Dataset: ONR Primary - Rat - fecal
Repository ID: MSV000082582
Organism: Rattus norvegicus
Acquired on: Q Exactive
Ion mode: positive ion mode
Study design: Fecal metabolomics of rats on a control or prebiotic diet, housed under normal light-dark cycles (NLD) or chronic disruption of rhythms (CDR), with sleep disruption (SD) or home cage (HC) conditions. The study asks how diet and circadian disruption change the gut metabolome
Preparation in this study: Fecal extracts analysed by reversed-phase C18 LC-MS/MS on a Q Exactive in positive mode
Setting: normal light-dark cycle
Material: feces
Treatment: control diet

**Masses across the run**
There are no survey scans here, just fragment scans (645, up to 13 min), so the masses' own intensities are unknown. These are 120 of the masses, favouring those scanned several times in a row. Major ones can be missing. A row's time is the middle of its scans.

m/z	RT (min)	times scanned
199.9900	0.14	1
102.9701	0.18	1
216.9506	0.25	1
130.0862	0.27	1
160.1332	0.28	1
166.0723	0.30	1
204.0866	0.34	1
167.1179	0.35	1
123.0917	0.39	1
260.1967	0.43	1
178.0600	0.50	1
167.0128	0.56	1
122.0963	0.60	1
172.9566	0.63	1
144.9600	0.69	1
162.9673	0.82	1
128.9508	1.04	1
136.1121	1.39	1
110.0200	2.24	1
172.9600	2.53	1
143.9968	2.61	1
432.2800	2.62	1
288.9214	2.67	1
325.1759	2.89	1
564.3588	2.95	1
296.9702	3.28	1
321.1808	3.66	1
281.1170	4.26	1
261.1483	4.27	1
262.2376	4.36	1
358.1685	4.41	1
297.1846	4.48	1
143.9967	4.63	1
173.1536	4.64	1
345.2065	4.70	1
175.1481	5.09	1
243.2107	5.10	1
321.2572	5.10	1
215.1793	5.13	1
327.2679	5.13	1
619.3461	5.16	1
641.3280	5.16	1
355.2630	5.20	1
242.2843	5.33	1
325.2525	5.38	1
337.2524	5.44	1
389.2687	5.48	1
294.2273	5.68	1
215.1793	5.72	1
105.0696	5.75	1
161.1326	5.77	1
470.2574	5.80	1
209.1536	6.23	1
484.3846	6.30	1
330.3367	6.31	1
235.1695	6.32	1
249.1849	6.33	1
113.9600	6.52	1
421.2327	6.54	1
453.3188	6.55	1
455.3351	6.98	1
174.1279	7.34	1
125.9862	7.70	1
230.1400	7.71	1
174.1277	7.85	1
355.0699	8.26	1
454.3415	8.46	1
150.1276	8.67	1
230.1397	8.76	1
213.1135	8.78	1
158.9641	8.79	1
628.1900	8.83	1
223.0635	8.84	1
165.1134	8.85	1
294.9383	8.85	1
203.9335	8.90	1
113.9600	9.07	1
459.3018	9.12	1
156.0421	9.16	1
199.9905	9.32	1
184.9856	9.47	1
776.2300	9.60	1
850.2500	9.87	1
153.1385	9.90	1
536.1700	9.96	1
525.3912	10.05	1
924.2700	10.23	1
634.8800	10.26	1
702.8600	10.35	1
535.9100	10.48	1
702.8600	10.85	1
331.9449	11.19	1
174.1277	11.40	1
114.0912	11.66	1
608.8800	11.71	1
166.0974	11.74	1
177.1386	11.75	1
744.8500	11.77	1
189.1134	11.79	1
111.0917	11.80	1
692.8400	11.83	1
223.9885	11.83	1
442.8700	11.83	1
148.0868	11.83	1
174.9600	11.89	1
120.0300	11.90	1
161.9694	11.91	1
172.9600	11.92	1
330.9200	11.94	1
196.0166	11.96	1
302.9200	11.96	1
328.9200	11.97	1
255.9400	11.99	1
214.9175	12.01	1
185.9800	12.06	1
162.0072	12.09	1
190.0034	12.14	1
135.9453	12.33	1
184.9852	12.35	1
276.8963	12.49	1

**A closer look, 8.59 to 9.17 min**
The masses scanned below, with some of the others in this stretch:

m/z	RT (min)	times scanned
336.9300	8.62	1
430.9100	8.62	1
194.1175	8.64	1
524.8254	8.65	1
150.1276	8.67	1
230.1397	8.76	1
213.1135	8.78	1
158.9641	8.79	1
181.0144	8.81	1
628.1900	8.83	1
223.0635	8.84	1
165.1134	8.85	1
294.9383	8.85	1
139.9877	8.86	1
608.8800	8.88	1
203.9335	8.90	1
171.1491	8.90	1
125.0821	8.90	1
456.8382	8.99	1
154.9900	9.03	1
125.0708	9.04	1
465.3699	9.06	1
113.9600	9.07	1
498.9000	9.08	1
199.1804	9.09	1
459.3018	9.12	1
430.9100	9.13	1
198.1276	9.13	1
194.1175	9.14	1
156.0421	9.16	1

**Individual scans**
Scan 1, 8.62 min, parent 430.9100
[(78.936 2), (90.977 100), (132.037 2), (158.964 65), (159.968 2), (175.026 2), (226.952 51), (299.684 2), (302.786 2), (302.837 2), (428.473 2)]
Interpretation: Reads as salt cluster ion. (p = 0.80)

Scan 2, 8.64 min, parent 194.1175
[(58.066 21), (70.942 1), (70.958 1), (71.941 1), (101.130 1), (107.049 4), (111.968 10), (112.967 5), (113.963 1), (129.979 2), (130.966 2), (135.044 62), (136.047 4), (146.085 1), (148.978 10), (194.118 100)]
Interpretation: Ion C11H16NO2+, likely [M]+ of C11H16NO2; structure open. (p = 0.74).
Structure candidates for C11H16NO2 [M]+, most likely first:
  (4-carboxyphenyl)methyl-trimethylazanium, C[N+](C)(C)Cc1ccc(C(=O)O)cc1 (53%)
  not listed (47%)
Assigned peaks:
  m/z 58.066 C3H8N+
  m/z 107.049 C7H7O+ (loss of C4H9NO)
  m/z 135.044 C8H7O2+ (loss of C3H9N)
  m/z 194.118 precursor

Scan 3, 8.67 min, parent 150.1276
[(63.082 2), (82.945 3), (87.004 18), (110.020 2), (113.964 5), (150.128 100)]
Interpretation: Best ion formula, uncertain: C10H16N+.

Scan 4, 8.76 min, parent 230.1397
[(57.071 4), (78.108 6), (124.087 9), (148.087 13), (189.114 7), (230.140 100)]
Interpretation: The ion is C12H16N5+. A better scan would help confirm this. (p = 0.90).
Assigned peaks:
  m/z 57.071 C4H9+
  m/z 124.087 C6H10N3+
  m/z 148.087 C8H10N3+ (loss of C4H6N2)
  m/z 189.114 C10H13N4+ (loss of C2H3N)
  m/z 230.140 precursor

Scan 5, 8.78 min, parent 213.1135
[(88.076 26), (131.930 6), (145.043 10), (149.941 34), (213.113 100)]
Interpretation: Best ion formula, uncertain: C12H13N4+. This ion alone may not settle the call.

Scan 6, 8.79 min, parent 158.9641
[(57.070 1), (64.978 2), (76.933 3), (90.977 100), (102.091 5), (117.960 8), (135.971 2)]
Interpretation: Reads as salt cluster ion. (p = 0.80)

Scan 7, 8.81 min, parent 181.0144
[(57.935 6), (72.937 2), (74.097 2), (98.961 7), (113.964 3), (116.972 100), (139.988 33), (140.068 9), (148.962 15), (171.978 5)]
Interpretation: Reads as inorganic or metal-containing ion. (p = 0.80)

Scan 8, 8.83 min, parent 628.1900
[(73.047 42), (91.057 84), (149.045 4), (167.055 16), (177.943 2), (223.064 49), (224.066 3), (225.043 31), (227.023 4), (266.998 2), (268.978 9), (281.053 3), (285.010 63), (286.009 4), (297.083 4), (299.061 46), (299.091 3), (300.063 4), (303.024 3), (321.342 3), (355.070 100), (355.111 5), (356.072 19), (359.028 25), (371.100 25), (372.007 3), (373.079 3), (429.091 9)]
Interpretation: Reads as siloxane background ion. (p = 0.95)

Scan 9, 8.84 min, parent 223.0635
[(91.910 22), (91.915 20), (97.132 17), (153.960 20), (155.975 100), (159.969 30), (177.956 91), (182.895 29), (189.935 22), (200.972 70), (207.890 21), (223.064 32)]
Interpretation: Reads as inorganic or metal-containing ion. (p = 0.80)

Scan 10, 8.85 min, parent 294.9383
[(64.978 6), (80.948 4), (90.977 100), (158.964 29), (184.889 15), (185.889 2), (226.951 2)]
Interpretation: Reads as salt cluster ion. (p = 0.80)

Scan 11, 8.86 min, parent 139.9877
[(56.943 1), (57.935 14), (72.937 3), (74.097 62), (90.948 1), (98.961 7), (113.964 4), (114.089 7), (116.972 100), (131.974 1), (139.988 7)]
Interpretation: Reads as inorganic or metal-containing ion. A better scan would help confirm this. (p = 0.78)

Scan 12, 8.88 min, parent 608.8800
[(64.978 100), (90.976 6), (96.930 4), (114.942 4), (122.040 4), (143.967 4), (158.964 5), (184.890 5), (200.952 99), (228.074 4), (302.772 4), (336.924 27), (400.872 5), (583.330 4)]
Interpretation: Reads as inorganic or metal-containing ion. (p = 0.80)

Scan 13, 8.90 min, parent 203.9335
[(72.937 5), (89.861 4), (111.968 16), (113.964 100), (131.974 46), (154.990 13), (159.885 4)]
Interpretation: Reads as inorganic or metal-containing ion. (p = 0.80)

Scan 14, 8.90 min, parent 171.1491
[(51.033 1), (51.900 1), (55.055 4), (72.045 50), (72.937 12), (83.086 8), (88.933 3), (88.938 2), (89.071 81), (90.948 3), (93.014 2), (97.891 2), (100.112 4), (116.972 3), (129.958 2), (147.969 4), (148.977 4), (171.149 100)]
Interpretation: [M+H]+ of C9H18N2O; best candidate, uncertain: 3-Cyclohexyl-1,1-dimethylurea, CN(C)C(=O)NC1CCCCC1. (p = 0.59).
Structure candidates for C9H18N2O [M+H]+, most likely first:
  3-Cyclohexyl-1,1-dimethylurea, CN(C)C(=O)NC1CCCCC1 (59%)
  not listed (41%)
Assigned peaks:
  m/z 55.055 C4H7+
  m/z 72.045 C3H6NO+ (loss of C6H13N)
  m/z 83.086 C6H11+ (loss of C3H8N2O)
  m/z 89.071 C3H9N2O+ (loss of C6H10)
  m/z 100.112 C6H14N+ (loss of C3H5NO)
  m/z 171.149 precursor

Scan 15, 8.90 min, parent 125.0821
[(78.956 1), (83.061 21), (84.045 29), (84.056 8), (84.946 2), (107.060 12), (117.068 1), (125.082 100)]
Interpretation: Best ion formula, uncertain: C5H9N4+.

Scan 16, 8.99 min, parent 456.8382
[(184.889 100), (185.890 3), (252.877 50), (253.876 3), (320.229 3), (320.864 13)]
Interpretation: Reads as inorganic or metal-containing ion. (p = 0.80)

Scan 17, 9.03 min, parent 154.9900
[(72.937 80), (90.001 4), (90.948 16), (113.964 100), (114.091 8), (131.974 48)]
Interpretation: Reads as inorganic or metal-containing ion. (p = 0.80)

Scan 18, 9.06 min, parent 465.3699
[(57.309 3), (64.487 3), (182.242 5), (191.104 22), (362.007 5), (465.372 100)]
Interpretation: Best ion formula, uncertain: C30H50NaO2+. A better scan would help confirm this. (p = 0.79).
Assigned peaks:
  m/z 191.104 C10H16NaO2+
  m/z 465.372 precursor

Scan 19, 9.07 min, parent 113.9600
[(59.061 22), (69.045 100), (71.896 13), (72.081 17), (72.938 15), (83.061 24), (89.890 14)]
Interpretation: Reads as inorganic or metal-containing ion. A better scan would help confirm this. (p = 0.74)

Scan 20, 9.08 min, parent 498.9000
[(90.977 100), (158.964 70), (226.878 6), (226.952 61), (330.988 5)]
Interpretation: Reads as salt cluster ion. (p = 0.96)

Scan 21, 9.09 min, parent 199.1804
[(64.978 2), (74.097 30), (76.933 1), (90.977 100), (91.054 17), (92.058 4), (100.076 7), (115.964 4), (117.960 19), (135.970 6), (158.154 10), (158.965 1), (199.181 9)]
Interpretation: Best ion formula, uncertain: C11H23N2O+. Much of the strong signal is not assigned to this ion.

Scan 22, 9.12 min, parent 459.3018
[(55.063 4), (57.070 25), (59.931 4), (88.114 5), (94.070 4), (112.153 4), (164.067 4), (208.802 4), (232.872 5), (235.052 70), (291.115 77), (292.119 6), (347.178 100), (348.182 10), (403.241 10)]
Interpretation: Ion C28H44O3P+, likely [M+H]+ of C28H43O3P; structure open. (p = 0.90). Likely class: Benzene and substituted derivatives.
Structure candidates for C28H43O3P [M+H]+, most likely first:
  bis(2,4-ditert-butylphenyl) hydrogen phosphite, CC(C)(C)c1ccc(OP(O)Oc2ccc(C(C)(C)C)cc2C(C)(C)C)c(C(C)(C)C)c1 (49%)
  bis(3,5-ditert-butylphenyl) hydrogen phosphite, CC(C)(C)c1cc(OP(O)Oc2cc(C(C)(C)C)cc(C(C)(C)C)c2)cc(C(C)(C)C)c1 (3%)
  bis(3,4-ditert-butylphenyl) hydrogen phosphite, CC(C)(C)c1ccc(OP(O)Oc2ccc(C(C)(C)C)c(C(C)(C)C)c2)cc1C(C)(C)C (3%)
  not listed (45%)
Assigned peaks:
  m/z 57.070 C4H9+
  m/z 235.052 C12H12O3P+
  m/z 291.115 C16H20O3P+
  m/z 347.178 C20H28O3P+
  m/z 403.241 C24H36O3P+ (loss of C4H8)

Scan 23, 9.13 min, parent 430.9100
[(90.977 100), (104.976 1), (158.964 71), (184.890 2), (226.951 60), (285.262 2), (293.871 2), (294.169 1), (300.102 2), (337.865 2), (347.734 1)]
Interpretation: Reads as salt cluster ion. (p = 0.80)

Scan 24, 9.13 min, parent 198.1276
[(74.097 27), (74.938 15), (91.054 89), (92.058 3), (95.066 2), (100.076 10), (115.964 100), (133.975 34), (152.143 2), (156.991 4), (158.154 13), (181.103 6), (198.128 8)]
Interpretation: The ion is C14H16N+. Much of the strong signal is not assigned to this ion.

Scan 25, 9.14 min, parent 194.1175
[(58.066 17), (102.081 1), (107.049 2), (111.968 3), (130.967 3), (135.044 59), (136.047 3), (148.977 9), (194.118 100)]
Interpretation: Tentatively (4-carboxyphenyl)methyl-trimethylazanium, C[N+](C)(C)Cc1ccc(C(=O)O)cc1 or a related isomer (C11H16NO2, [M]+). (p = 0.52).
Structure candidates for C11H16NO2 [M]+, most likely first:
  (4-carboxyphenyl)methyl-trimethylazanium, C[N+](C)(C)Cc1ccc(C(=O)O)cc1 (35%)
  (3-carboxyphenyl)methyl-trimethylazanium, C[N+](C)(C)Cc1cccc(C(=O)O)c1 (6%)
  not listed (59%)
Assigned peaks:
  m/z 58.066 C3H8N+
  m/z 135.044 C8H7O2+ (loss of C3H9N)
  m/z 194.118 precursor

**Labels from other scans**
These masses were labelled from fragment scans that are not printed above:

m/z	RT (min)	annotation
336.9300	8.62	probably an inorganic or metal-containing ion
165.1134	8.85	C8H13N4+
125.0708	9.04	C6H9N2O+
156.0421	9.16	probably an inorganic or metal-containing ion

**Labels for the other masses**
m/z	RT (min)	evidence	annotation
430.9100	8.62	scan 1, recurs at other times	probably a salt cluster ion (perhaps background, or a peak's tail)
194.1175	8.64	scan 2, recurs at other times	probably C11H16NO2 [M]+ (perhaps background, or a peak's tail)
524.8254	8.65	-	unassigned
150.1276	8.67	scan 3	tentatively C10H16N+
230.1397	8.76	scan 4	probably C12H16N5+
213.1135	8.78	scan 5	tentatively C12H13N4+
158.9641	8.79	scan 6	probably a salt cluster ion
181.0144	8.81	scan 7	probably an inorganic or metal-containing ion
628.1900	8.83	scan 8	probably a siloxane background ion
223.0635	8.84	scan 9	probably an inorganic or metal-containing ion
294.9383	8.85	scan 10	probably a salt cluster ion
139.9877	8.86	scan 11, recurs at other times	probably an inorganic or metal-containing ion (perhaps background, or a peak's tail)
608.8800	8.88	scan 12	probably an inorganic or metal-containing ion
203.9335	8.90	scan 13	probably an inorganic or metal-containing ion
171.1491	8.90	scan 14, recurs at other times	tentatively 3-Cyclohexyl-1,1-dimethylurea, C9H18N2O [M+H]+ (perhaps background, or a peak's tail)
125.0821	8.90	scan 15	tentatively C5H9N4+
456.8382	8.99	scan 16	probably an inorganic or metal-containing ion
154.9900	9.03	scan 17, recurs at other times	probably an inorganic or metal-containing ion (perhaps background, or a peak's tail)
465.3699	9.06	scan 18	tentatively C30H50NaO2+
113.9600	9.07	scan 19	probably an inorganic or metal-containing ion
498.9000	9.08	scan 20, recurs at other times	probably a salt cluster ion (perhaps background, or a peak's tail)
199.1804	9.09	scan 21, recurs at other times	tentatively C11H23N2O+ (the spectrum may be mixed) (perhaps background, or a peak's tail)
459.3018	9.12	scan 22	probably C28H43O3P [M+H]+
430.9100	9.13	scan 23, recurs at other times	probably a salt cluster ion (perhaps background, or a peak's tail)
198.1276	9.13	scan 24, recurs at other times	probably C14H16N+ (the spectrum may be mixed) (perhaps background, or a peak's tail)
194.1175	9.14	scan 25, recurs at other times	tentatively (4-carboxyphenyl)methyl-trimethylazanium or an isomer, C11H16NO2 [M]+, usually a lab contaminant (perhaps background, or a peak's tail)